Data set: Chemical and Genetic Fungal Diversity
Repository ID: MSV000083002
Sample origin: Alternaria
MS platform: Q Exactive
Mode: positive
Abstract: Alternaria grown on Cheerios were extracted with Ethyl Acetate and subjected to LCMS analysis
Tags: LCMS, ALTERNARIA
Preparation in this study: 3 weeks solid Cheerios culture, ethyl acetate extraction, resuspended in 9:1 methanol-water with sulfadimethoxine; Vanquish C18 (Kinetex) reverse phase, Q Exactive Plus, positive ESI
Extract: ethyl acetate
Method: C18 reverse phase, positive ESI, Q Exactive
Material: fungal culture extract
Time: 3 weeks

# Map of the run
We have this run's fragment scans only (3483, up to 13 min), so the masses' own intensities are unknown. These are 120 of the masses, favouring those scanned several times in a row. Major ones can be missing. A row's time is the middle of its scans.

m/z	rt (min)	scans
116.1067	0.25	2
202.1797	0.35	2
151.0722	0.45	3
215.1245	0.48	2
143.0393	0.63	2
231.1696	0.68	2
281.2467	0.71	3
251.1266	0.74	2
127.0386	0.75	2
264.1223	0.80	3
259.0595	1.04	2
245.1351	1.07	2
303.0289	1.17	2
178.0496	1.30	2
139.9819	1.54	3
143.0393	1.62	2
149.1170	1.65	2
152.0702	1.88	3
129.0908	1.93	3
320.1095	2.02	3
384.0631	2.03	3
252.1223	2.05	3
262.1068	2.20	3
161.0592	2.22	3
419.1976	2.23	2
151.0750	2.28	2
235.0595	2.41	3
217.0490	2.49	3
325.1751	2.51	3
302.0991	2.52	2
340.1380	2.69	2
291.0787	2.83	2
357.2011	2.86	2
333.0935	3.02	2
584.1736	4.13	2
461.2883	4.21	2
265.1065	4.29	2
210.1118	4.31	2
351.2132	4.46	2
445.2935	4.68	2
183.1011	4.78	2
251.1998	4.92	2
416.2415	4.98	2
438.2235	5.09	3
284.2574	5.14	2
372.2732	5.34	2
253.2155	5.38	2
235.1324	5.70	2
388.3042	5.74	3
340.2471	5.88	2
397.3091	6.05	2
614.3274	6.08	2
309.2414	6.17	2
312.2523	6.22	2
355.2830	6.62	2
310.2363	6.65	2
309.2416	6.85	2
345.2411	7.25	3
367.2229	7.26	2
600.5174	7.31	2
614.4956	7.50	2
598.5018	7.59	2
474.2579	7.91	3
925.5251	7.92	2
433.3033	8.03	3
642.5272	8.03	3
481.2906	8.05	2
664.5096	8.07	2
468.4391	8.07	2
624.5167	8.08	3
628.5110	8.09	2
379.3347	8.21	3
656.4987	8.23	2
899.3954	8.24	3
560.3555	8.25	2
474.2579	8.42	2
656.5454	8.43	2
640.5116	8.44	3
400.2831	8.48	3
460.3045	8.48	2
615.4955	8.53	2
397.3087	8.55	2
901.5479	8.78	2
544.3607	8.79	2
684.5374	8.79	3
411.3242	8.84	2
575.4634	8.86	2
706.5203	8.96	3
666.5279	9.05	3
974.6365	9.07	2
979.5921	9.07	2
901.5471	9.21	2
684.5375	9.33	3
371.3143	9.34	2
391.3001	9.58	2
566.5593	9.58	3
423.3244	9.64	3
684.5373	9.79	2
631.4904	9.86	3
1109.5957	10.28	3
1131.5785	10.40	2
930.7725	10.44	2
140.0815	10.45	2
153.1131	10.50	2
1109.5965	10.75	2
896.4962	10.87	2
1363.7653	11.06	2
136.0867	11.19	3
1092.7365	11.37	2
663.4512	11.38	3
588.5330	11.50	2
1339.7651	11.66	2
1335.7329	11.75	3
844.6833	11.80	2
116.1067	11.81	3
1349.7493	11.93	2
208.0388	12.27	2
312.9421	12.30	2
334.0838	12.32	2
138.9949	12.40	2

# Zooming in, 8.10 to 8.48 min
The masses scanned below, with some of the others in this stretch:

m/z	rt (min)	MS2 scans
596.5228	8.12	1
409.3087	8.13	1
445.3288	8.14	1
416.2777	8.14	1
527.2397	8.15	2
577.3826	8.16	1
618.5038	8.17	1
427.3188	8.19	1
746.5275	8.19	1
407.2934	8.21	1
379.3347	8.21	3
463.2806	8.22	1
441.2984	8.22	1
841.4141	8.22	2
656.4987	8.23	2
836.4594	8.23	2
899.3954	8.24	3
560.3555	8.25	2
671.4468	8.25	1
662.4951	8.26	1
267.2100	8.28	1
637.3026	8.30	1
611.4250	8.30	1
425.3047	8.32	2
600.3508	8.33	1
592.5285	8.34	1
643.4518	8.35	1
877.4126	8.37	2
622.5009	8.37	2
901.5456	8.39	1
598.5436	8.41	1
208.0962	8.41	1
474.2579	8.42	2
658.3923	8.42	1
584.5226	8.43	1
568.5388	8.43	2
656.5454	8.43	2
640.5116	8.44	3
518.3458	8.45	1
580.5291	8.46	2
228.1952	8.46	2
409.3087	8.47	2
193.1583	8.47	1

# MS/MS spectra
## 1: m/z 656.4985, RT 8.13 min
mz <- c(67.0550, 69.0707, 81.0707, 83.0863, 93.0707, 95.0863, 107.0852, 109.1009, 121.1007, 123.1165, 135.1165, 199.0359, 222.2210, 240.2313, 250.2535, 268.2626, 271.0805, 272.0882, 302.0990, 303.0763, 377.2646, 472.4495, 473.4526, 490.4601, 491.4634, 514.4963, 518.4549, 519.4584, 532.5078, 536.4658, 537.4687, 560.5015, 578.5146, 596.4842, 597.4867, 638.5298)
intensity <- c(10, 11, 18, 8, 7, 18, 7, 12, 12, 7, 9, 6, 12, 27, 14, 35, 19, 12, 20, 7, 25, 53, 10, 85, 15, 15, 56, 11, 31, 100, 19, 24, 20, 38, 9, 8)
Fragments with one fitting formula: 135.1165 C10H15+, 123.1165 C9H15+, 109.1009 C8H13+, 107.0852 C8H11+.

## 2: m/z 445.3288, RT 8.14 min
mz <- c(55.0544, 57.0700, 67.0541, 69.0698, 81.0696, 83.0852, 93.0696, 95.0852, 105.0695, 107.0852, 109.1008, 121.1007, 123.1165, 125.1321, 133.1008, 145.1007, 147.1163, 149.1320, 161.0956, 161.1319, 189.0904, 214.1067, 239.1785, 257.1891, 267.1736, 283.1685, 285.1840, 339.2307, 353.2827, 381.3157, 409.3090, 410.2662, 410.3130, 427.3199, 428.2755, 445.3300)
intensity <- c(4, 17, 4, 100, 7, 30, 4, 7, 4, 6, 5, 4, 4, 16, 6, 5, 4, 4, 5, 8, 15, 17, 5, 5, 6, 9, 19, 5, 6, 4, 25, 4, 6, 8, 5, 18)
Ion C28H45O4+, likely [M+H]+ of C28H44O4; structure open. Estimated probability 0.92.
Chance of each structure for C28H44O4 [M+H]+:
- 3beta,5alpha,9alpha-trihydroxyergosta-7,22-dien-6-one, CC(C)C(C)C=CC(C)C1CCC2C3=CC(=O)C4(O)CC(O)CCC4(C)C3(O)CCC21C 32%
- CC(C)C(C)C=CC(C)C1CCC2C1(C)CCC1C23OOC2(C=C3O)CC(O)CCC12C 7%
- 5,9-Epidioxy-3-hydroxyergost-7-en-6-one, CC(C)C(C)CCC(C)C1CCC2C3=CC(=O)C45CC(O)CCC4(C)C3(CCC21C)OO5 4%
- CC(C)C(C)C=CC(C)C1CCC2C1(C)CCC1C23OOC2(CC(O)CCC12C)C1OC13 3%
- something else 54%
Peak formulas, by exact mass:
- 55.0544 C4H7+
- 57.0700 C4H9+
- 69.0698 C5H9+
- 81.0696 C6H9+
- 83.0852 C6H11+
- 95.0852 C7H11+
- 105.0695 C8H9+
- 107.0852 C8H11+
- 109.1008 C8H13+
- 125.1321 C9H17+
- 133.1008 C10H13+
- 145.1007 C11H13+
- 161.0956 C11H13O+
- 161.1319 C12H17+
- 189.0904 C12H13O2+
- 239.1785 C18H23+
- 257.1891 C18H25O+
- 285.1840 C19H25O2+
- 353.2827 C25H37O+ loss of C3H8O3
- 409.3090 C28H41O2+ loss of 2 H2O
- 427.3199 C28H43O3+ loss of H2O
- 445.3300 precursor

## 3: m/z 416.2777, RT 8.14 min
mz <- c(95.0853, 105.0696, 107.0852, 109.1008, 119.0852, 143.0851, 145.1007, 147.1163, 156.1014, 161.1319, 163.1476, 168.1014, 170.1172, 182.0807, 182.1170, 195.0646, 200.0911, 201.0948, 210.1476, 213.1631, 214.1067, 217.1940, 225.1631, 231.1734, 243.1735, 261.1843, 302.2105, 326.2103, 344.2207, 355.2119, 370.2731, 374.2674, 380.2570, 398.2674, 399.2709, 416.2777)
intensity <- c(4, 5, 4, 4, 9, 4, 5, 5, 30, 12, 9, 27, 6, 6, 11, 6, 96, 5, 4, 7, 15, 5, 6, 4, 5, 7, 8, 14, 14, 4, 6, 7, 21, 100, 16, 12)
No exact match. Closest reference: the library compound, CCC(C)c1c(O)c(C(=O)C2C3C(C)CC(C)CC3C=CC2C2(C)OC2C)c(O)n1C ([M+H]+ 430.2952), shifted by -14.0157 (-CH2). Ion C25H38NO4+, neutral C25H37NO4. Most simply one CH2 fewer (demethylated form or lower homolog), position undetermined. The scaffold is a hypothesis.
Peak formulas, by exact mass:
- 95.0853 C7H11+
- 105.0696 C8H9+
- 107.0852 C8H11+
- 109.1008 C8H13+
- 119.0852 C9H11+
- 143.0851 C11H11+
- 145.1007 C11H13+
- 147.1163 C11H15+
- 156.1014 C8H14NO2+
- 161.1319 C12H17+
- 163.1476 C12H19+
- 168.1014 C9H14NO2+
- 170.1172 C9H16NO2+
- 182.0807 C9H12NO3+
- 182.1170 C10H16NO2+
- 200.0911 C9H14NO4+
- 210.1476 C12H20NO2+
- 213.1631 C16H21+
- 214.1067 C10H16NO4+
- 217.1940 C16H25+
- 225.1631 C17H21+
- 231.1734 C16H23O+
- 243.1735 C17H23O+
- 261.1843 C17H25O2+
- 302.2105 C19H28NO2+
- 326.2103 C21H28NO2+ loss of C4H10O2
- 344.2207 C21H30NO3+ loss of C4H8O
- 370.2731 C24H36NO2+ loss of CH2O2
- 374.2674 C23H36NO3+ loss of C2H2O
- 380.2570 C25H34NO2+ loss of 2 H2O
- 398.2674 C25H36NO3+ loss of H2O
- 416.2777 precursor

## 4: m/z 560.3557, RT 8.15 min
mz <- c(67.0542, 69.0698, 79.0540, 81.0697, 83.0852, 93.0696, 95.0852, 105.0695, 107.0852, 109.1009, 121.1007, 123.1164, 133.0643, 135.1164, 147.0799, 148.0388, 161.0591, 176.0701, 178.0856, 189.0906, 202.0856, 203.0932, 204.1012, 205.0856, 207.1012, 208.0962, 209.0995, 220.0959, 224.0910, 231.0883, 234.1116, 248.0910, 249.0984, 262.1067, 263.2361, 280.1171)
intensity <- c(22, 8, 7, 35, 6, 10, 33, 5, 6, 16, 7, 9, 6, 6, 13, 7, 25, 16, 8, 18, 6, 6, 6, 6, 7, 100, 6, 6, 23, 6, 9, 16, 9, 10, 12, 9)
Composition C32H50NO7+; not identified further. Estimated probability 0.93.
Peak formulas, by exact mass:
- 67.0542 C5H7+
- 69.0698 C5H9+
- 79.0540 C6H7+
- 81.0697 C6H9+
- 83.0852 C6H11+
- 93.0696 C7H9+
- 95.0852 C7H11+
- 105.0695 C8H9+
- 107.0852 C8H11+
- 109.1009 C8H13+
- 123.1164 C9H15+
- 133.0643 C9H9O+
- 135.1164 C10H15+
- 147.0799 C10H11O+
- 148.0388 C8H6NO2+
- 161.0591 C10H9O2+
- 176.0701 C10H10NO2+
- 178.0856 C10H12NO2+
- 189.0906 C12H13O2+
- 202.0856 C12H12NO2+
- 204.1012 C12H14NO2+
- 205.0856 C12H13O3+
- 207.1012 C12H15O3+
- 208.0962 C11H14NO3+
- 220.0959 C12H14NO3+
- 224.0910 C11H14NO4+
- 234.1116 C13H16NO3+
- 248.0910 C13H14NO4+
- 262.1067 C14H16NO4+
- 263.2361 C18H31O+
- 280.1171 C14H18NO5+

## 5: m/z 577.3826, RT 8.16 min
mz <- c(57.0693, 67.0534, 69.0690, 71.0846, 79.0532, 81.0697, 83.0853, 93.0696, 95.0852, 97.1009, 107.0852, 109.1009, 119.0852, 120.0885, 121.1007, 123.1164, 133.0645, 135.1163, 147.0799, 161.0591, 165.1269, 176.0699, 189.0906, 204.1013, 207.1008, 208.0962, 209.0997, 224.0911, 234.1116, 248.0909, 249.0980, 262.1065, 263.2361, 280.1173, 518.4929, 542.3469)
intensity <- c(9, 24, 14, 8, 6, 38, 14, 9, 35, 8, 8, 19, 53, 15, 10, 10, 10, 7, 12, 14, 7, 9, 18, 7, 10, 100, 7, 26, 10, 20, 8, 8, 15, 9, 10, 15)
Ion C32H53N2O7+, likely [M+NH4]+ of C32H49NO7; structure open. Estimated probability 0.92.
Peak formulas, by exact mass:
- 57.0693 C4H9+
- 67.0534 C5H7+
- 69.0690 C5H9+
- 71.0846 C5H11+
- 79.0532 C6H7+
- 81.0697 C6H9+
- 83.0853 C6H11+
- 93.0696 C7H9+
- 95.0852 C7H11+
- 97.1009 C7H13+
- 107.0852 C8H11+
- 109.1009 C8H13+
- 119.0852 C9H11+
- 123.1164 C9H15+
- 133.0645 C9H9O+
- 135.1163 C10H15+
- 147.0799 C10H11O+
- 161.0591 C10H9O2+
- 165.1269 C11H17O+
- 176.0699 C10H10NO2+
- 189.0906 C12H13O2+
- 204.1013 C12H14NO2+
- 207.1008 C12H15O3+
- 208.0962 C11H14NO3+
- 224.0911 C11H14NO4+
- 234.1116 C13H16NO3+
- 248.0909 C13H14NO4+
- 262.1065 C14H16NO4+
- 263.2361 C18H31O+
- 280.1173 C14H18NO5+
- 542.3469 C32H48NO6+ loss of H2O + NH3

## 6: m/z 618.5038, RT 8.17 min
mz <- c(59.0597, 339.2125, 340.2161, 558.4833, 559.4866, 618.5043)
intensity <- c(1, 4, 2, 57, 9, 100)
Composition C36H69NNaO5+; not identified further. Another ion of the same compound would help confirm this. Estimated probability 0.96.
Peak formulas, by exact mass:
- 339.2125 C17H32NaO5+
- 558.4833 C34H65NNaO3+ loss of C2H4O2
- 618.5043 precursor

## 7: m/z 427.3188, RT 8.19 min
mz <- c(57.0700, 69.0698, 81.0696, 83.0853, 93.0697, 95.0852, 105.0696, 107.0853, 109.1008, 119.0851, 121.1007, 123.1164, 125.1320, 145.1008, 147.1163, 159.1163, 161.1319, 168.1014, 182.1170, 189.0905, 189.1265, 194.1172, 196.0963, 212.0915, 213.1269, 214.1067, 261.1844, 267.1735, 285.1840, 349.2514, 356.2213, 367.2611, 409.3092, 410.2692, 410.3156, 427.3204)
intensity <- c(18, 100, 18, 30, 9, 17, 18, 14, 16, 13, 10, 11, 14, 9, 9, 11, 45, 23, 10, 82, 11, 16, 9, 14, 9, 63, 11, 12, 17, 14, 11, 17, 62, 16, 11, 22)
Comes out with scan 2, and together they fit one molecule, C28H44O4, as [M+H]+ there and [M+H-H2O]+ here. So this ion is probably C28H43O3+.
Chance of each structure:
- 5,8-Epidioxyergosta-6,9(11),22-trien-3-ol, CC(C)C(C)C=CC(C)C1CCC2C34C=CC5(CC(O)CCC5(C)C3=CCC12C)OO4 as [M+H]+ 7%
- 3beta,5alpha,9alpha-trihydroxyergosta-7,22-dien-6-one, CC(C)C(C)C=CC(C)C1CCC2C3=CC(=O)C4(O)CC(O)CCC4(C)C3(O)CCC21C as [M+H-H2O]+ 4%
- something else 89%
Peak formulas, by exact mass:
- 57.0700 C4H9+
- 69.0698 C5H9+
- 81.0696 C6H9+
- 83.0853 C6H11+
- 93.0697 C7H9+
- 95.0852 C7H11+
- 105.0696 C8H9+
- 107.0853 C8H11+
- 109.1008 C8H13+
- 119.0851 C9H11+
- 123.1164 C9H15+
- 125.1320 C9H17+
- 145.1008 C11H13+
- 147.1163 C11H15+
- 159.1163 C12H15+
- 161.1319 C12H17+
- 189.0905 C12H13O2+
- 189.1265 C13H17O+
- 213.1269 C15H17O+
- 261.1844 C17H25O2+
- 267.1735 C19H23O+
- 285.1840 C19H25O2+
- 349.2514 C25H33O+
- 367.2611 C25H35O2+ loss of C3H8O
- 409.3092 C28H41O2+ loss of H2O
- 410.3156 C28H42O2+•
- 427.3204 precursor

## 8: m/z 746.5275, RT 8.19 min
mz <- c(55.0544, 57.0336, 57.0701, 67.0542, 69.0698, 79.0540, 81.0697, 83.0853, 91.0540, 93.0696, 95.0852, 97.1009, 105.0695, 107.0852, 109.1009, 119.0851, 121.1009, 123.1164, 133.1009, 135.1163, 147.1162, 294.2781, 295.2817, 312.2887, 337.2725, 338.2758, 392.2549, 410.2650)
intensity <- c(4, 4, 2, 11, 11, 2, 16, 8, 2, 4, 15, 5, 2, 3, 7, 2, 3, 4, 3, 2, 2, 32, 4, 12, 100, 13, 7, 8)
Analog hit: PE O-34:3 | [M+H]+ | delta +46.0055 | +CH2O2. That gives C40H76NO9P ([M+H]+). The scaffold is a hypothesis.
Peak formulas, by exact mass:
- 93.0696 C7H9+
- 95.0852 C7H11+
- 97.1009 C7H13+
- 105.0695 C8H9+
- 107.0852 C8H11+
- 109.1009 C8H13+
- 119.0851 C9H11+
- 123.1164 C9H15+
- 133.1009 C10H13+
- 135.1163 C10H15+
- 147.1162 C11H15+
- 312.2887 C19H38NO2+
- 337.2725 C21H37O3+
- 410.2650 C19H41NO6P+

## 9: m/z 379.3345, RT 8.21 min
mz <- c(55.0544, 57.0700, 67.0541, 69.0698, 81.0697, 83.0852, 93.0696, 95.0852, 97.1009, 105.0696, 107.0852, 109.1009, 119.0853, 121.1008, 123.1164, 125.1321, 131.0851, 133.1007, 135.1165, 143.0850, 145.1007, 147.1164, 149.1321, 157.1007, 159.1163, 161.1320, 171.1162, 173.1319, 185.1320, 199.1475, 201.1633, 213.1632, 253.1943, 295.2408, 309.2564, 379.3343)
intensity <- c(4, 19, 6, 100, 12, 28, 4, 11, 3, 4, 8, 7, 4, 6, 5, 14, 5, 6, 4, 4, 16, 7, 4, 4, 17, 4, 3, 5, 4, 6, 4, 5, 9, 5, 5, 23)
Composition C28H43+; not identified further. Estimated probability 1.00. Class: Steroids and steroid derivatives.
Chance of each structure:
- Ergosterol, CC(C)C(C)C=CC(C)C1CCC2C3=CC=C4CC(O)CCC4(C)C3CCC21C as [M+H-H2O]+ 26%
- CC(C)C(C)C=CC(C)C1CCC2C3C(O)C=C4CC(O)CCC4(C)C3CCC12C as [M+H-2H2O]+ 8%
- CC1=C(C=CC2=CCCC3(C)C2CCC3C(C)C=CC(C)C(C)C)CC(O)CC1 as [M+H-H2O]+ 4%
- ergosta-7,22-diene-3beta,6beta-diol, CC(C)C(C)C=CC(C)C1CCC2C3=CC(O)C4CC(O)CCC4(C)C3CCC21C as [M+H-2H2O]+ 3%
- something else 59%
Peak formulas, by exact mass:
- 55.0544 C4H7+
- 57.0700 C4H9+
- 67.0541 C5H7+
- 69.0698 C5H9+
- 81.0697 C6H9+
- 83.0852 C6H11+
- 93.0696 C7H9+
- 95.0852 C7H11+
- 107.0852 C8H11+
- 109.1009 C8H13+
- 123.1164 C9H15+
- 125.1321 C9H17+
- 131.0851 C10H11+
- 133.1007 C10H13+
- 135.1165 C10H15+
- 145.1007 C11H13+
- 147.1164 C11H15+
- 149.1321 C11H17+
- 159.1163 C12H15+
- 161.1320 C12H17+
- 173.1319 C13H17+
- 199.1475 C15H19+
- 201.1633 C15H21+
- 213.1632 C16H21+
- 253.1943 C19H25+
- 295.2408 C22H31+ loss of C6H12
- 309.2564 C23H33+ loss of C5H10
- 379.3343 precursor

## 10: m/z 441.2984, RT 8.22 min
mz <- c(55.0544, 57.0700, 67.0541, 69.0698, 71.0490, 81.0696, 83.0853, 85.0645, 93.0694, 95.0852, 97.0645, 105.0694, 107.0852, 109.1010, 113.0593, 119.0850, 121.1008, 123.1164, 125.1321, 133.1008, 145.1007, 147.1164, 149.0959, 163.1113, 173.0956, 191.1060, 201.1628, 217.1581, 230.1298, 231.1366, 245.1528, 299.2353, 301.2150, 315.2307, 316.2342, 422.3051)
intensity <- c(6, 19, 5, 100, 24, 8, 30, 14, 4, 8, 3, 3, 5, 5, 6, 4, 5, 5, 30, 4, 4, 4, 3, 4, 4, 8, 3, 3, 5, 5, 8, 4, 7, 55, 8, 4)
Composition C28H41O4+; not identified further. Estimated probability 0.93.
Peak formulas, by exact mass:
- 55.0544 C4H7+
- 57.0700 C4H9+
- 67.0541 C5H7+
- 69.0698 C5H9+
- 71.0490 C4H7O+
- 81.0696 C6H9+
- 83.0853 C6H11+
- 85.0645 C5H9O+
- 95.0852 C7H11+
- 107.0852 C8H11+
- 109.1010 C8H13+
- 113.0593 C6H9O2+
- 123.1164 C9H15+
- 125.1321 C9H17+
- 133.1008 C10H13+
- 191.1060 C12H15O2+
- 231.1366 C15H19O2+
- 245.1528 C16H21O2+
- 301.2150 C20H29O2+
- 315.2307 C21H31O2+

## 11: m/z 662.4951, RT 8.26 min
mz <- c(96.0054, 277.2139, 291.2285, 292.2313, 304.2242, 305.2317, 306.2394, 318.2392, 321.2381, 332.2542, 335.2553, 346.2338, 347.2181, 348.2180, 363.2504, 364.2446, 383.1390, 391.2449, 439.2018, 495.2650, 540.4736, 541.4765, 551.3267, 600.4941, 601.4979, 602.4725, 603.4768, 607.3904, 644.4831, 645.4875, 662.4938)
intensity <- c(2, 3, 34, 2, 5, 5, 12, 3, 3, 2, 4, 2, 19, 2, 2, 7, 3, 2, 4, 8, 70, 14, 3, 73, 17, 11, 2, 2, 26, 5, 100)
Ion C37H69NNaO7+, likely [M+Na]+ of C37H69NO7; structure open. Another ion of the same compound would help confirm this. Estimated probability 0.71.
Peak formulas, by exact mass:
- 291.2285 C17H32NaO2+
- 304.2242 C17H31NNaO2+
- 305.2317 C16H33O5+
- 306.2394 C17H33NNaO2+
- 321.2381 C18H34NaO3+
- 335.2553 C19H36NaO3+
- 347.2181 C19H32NaO4+
- 364.2446 C19H35NNaO4+
- 540.4736 C34H63NNaO2+
- 600.4941 C36H67NNaO4+ loss of CH2O3
- 602.4725 C35H65NNaO5+ loss of C2H4O2
- 644.4831 C37H67NNaO6+ loss of H2O
- 662.4938 precursor

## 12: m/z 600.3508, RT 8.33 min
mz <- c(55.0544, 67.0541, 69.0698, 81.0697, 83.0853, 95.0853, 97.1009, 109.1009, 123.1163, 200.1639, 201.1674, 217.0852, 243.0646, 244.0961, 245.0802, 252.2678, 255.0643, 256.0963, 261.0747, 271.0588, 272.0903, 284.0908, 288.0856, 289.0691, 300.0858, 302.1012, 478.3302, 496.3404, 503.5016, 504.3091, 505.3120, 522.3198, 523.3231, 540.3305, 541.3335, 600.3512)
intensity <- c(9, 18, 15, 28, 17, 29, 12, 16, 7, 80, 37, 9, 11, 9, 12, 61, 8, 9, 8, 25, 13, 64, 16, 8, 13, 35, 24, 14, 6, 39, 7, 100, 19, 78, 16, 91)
Tentative composition C34H50NO8+. This scan alone may not settle the call. Estimated probability 0.86.
Peak formulas, by exact mass:
- 55.0544 C4H7+
- 67.0541 C5H7+
- 69.0698 C5H9+
- 81.0697 C6H9+
- 83.0853 C6H11+
- 95.0853 C7H11+
- 97.1009 C7H13+
- 109.1009 C8H13+
- 123.1163 C9H15+
- 200.1639 C11H22NO2+
- 217.0852 C13H13O3+
- 243.0646 C14H11O4+
- 244.0961 C14H14NO3+
- 245.0802 C14H13O4+
- 252.2678 C17H34N+
- 255.0643 C15H11O4+
- 256.0963 C15H14NO3+
- 261.0747 C14H13O5+
- 271.0588 C15H11O5+
- 272.0903 C15H14NO4+
- 284.0908 C16H14NO4+
- 288.0856 C15H14NO5+
- 289.0691 C15H13O6+
- 300.0858 C16H14NO5+
- 302.1012 C16H16NO5+
- 478.3302 C31H44NO3+
- 496.3404 C31H46NO4+
- 504.3091 C32H42NO4+
- 522.3198 C32H44NO5+ loss of C2H6O3
- 540.3305 C32H46NO6+ loss of C2H4O2
- 600.3512 precursor

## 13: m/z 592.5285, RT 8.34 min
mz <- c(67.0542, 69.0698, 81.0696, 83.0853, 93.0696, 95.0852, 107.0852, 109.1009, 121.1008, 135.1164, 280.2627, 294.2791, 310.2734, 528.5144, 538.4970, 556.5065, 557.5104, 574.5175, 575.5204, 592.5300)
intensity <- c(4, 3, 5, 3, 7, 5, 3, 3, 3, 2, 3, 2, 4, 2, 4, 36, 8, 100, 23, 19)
Ion C37H70NO4+, likely [M+H]+ of C37H69NO4; structure open. Estimated probability 0.83.
Peak formulas, by exact mass:
- 67.0542 C5H7+
- 81.0696 C6H9+
- 93.0696 C7H9+
- 95.0852 C7H11+
- 310.2734 C19H36NO2+
- 556.5065 C37H66NO2+ loss of 2 H2O
- 574.5175 C37H68NO3+ loss of H2O
- 592.5300 precursor

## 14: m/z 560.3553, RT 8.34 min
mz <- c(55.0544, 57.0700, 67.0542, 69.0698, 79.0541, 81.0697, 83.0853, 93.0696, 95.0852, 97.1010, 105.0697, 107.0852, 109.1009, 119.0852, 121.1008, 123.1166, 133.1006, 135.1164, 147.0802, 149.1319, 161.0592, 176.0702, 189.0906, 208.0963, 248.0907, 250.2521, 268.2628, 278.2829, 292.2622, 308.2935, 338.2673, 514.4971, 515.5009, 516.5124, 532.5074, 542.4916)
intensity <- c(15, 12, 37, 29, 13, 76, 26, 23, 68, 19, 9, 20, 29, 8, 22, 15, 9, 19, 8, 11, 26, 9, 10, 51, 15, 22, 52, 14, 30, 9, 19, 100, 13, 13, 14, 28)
Fragments with one fitting formula: 149.1319 C11H17+, 135.1164 C10H15+, 133.1006 C10H13+, 123.1166 C9H15+, 119.0852 C9H11+, 109.1009 C8H13+, 107.0852 C8H11+, 105.0697 C8H9+, 97.1010 C7H13+, 95.0852 C7H11+, 93.0696 C7H9+, 83.0853 C6H11+, 81.0697 C6H9+, 79.0541 C6H7+, 69.0698 C5H9+, 67.0542 C5H7+, 57.0700 C4H9+, 55.0544 C4H7+.

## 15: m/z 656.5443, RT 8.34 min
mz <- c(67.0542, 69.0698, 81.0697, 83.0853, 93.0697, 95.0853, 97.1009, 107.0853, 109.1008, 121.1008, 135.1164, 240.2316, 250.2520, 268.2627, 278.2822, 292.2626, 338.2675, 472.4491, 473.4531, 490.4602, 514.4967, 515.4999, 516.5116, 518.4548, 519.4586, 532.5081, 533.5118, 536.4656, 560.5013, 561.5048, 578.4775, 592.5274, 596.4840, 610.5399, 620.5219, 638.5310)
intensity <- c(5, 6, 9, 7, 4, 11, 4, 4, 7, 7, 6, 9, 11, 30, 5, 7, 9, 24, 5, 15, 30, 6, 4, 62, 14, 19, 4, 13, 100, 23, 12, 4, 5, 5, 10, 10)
Ion C38H74NO7+, likely [M+H]+ of C38H73NO7; structure open. Estimated probability 0.82.
Peak formulas, by exact mass:
- 67.0542 C5H7+
- 69.0698 C5H9+
- 81.0697 C6H9+
- 83.0853 C6H11+
- 93.0697 C7H9+
- 95.0853 C7H11+
- 109.1008 C8H13+
- 135.1164 C10H15+
- 240.2316 C15H30NO+
- 250.2520 C17H32N+
- 268.2627 C17H34NO+
- 292.2626 C19H34NO+
- 338.2675 C20H36NO3+
- 490.4602 C32H60NO2+
- 514.4967 C35H64NO+
- 516.5116 C35H66NO+
- 532.5081 C35H66NO2+
- 536.4656 C33H62NO4+
- 560.5013 C36H66NO3+
- 578.4775 C35H64NO5+
- 610.5399 C37H72NO5+ loss of CH2O2
- 620.5219 C38H70NO5+ loss of 2 H2O

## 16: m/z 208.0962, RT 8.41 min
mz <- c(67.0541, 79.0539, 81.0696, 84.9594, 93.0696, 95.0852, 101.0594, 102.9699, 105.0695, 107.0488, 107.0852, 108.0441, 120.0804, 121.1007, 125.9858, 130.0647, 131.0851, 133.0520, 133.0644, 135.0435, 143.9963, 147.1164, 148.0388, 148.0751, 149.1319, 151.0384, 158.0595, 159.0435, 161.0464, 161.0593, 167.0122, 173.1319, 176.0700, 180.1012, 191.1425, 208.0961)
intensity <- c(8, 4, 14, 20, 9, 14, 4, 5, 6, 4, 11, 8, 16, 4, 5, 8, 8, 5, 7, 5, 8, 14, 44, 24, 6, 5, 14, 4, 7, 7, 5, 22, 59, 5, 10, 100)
Tentative composition C11H14NO3+. Estimated probability 0.76.
Peak formulas, by exact mass:
- 67.0541 C5H7+
- 79.0539 C6H7+
- 81.0696 C6H9+
- 93.0696 C7H9+
- 95.0852 C7H11+
- 101.0594 C5H9O2+
- 105.0695 C8H9+
- 107.0488 C7H7O+
- 107.0852 C8H11+
- 108.0441 C6H6NO+
- 120.0804 C8H10N+ loss of C3H4O3
- 130.0647 C9H8N+ loss of C2H6O3
- 131.0851 C10H11+ loss of CH3NO3
- 133.0644 C9H9O+ loss of C2H5NO2
- 135.0435 C8H7O2+ loss of C3H7NO
- 148.0388 C8H6NO2+ loss of C3H8O
- 148.0751 C9H10NO+ loss of C2H4O2
- 151.0384 C8H7O3+ loss of C3H7N
- 158.0595 C10H8NO+
- 159.0435 C10H7O2+
- 161.0464 C9H7NO2+•
- 161.0593 C10H9O2+ loss of CH5NO
- 176.0700 C10H10NO2+ loss of CH4O
- 180.1012 C10H14NO2+ loss of CO
- 208.0961 precursor

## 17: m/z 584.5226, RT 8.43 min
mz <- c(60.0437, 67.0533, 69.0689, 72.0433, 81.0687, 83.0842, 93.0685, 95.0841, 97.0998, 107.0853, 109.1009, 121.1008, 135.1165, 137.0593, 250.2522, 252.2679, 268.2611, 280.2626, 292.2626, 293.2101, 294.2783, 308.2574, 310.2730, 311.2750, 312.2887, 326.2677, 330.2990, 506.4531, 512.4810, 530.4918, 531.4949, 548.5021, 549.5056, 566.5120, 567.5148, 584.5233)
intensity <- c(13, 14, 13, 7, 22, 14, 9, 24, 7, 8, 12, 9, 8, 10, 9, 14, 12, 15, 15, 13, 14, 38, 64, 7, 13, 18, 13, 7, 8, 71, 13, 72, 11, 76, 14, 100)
Ion C35H70NO5+, likely [M+H]+ of C35H69NO5; structure open. Estimated probability 0.82.
Peak formulas, by exact mass:
- 60.0437 C2H6NO+
- 67.0533 C5H7+
- 69.0689 C5H9+
- 72.0433 C3H6NO+
- 81.0687 C6H9+
- 107.0853 C8H11+
- 109.1009 C8H13+
- 135.1165 C10H15+
- 137.0593 C8H9O2+
- 250.2522 C17H32N+
- 252.2679 C17H34N+
- 280.2626 C18H34NO+
- 292.2626 C19H34NO+
- 293.2101 C18H29O3+
- 294.2783 C19H36NO+
- 308.2574 C19H34NO2+
- 310.2730 C19H36NO2+
- 312.2887 C19H38NO2+
- 326.2677 C19H36NO3+
- 330.2990 C19H40NO3+
- 512.4810 C35H62NO+
- 530.4918 C35H64NO2+ loss of 3 H2O
- 548.5021 C35H66NO3+ loss of 2 H2O
- 566.5120 C35H68NO4+ loss of H2O
- 584.5233 precursor

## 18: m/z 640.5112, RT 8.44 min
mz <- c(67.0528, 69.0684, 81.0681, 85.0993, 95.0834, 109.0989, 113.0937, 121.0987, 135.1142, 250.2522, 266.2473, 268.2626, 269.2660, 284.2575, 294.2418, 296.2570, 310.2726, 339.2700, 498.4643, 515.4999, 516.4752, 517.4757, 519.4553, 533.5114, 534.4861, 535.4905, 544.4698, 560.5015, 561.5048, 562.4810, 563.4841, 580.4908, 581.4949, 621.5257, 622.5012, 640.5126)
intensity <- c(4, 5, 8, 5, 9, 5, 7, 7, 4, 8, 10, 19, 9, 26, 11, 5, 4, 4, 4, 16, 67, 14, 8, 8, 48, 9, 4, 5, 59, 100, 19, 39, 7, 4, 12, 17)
Ion C37H70NO7+, likely [M+H]+ of C37H69NO7; structure open. Estimated probability 0.75.
Peak formulas, by exact mass:
- 250.2522 C17H32N+
- 266.2473 C17H32NO+
- 268.2626 C17H34NO+
- 284.2575 C17H34NO2+
- 294.2418 C18H32NO2+
- 296.2570 C18H34NO2+
- 310.2726 C19H36NO2+
- 498.4643 C34H60NO+
- 516.4752 C34H62NO2+
- 534.4861 C34H64NO3+
- 560.5015 C36H66NO3+ loss of CH4O4
- 562.4810 C35H64NO4+ loss of C2H6O3
- 580.4908 C35H66NO5+ loss of C2H4O2
- 622.5012 C37H68NO6+ loss of H2O
- 640.5126 precursor

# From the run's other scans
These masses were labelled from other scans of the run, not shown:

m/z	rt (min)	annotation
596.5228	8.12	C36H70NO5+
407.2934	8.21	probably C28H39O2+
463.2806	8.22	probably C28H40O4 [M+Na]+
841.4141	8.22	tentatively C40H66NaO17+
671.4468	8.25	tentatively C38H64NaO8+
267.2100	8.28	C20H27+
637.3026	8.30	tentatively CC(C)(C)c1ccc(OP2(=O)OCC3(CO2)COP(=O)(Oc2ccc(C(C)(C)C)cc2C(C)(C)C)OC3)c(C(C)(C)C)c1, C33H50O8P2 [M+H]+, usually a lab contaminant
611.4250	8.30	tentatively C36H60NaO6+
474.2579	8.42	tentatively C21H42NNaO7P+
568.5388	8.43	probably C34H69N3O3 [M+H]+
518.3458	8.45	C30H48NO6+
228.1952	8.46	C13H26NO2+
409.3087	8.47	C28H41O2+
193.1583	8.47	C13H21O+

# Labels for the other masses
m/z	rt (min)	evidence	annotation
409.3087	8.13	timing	probably [M+H-2H2O]+ of the molecule that gives 445.3288 (C28H44O4)
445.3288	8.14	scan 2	probably C28H44O4 [M+H]+
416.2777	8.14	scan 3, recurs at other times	probably C25H37NO4 [M+H]+ (perhaps background, or a peak's tail)
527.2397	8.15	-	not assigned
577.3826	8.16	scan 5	probably C32H49NO7 [M+NH4]+
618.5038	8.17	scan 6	probably C36H69NNaO5+
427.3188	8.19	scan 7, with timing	probably [M+H-H2O]+ of the molecule that gives 445.3288 (C28H44O4)
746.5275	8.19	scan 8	probably C40H76NO9P [M+H]+
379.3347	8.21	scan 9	C28H43+
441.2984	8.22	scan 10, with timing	probably [M+H]+ of the molecule that gives 463.2806 (C28H40O4)
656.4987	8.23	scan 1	not assigned
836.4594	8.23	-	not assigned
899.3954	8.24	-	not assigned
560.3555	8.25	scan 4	C32H50NO7+
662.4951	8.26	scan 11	probably C37H69NO7 [M+Na]+
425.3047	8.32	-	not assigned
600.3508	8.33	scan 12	tentatively C34H50NO8+
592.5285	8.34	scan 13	probably C37H69NO4 [M+H]+
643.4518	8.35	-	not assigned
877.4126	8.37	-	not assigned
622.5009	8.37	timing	probably [M+H-H2O]+ of the molecule that gives 640.5116 (C37H69NO7)
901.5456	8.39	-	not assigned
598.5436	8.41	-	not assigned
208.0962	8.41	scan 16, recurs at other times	tentatively C11H14NO3+ (perhaps background, or a peak's tail)
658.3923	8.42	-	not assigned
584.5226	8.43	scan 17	probably C35H69NO5 [M+H]+
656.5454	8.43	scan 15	probably C38H73NO7 [M+H]+
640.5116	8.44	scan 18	probably C37H69NO7 [M+H]+
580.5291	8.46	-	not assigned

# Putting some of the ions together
- At 8.14 min, 3 masses probably come from one molecule, C28H44O4: 445.3288 [M+H]+, 427.3188 [M+H-H2O]+ and 409.3087 [M+H-2H2O]+.
- At 8.22 min, 2 masses probably come from one molecule, C28H40O4: 463.2806 [M+Na]+ and 441.2984 [M+H]+.
- At 8.44 min, 2 masses probably come from one molecule, C37H69NO7: 640.5116 [M+H]+ and 622.5009 [M+H-H2O]+.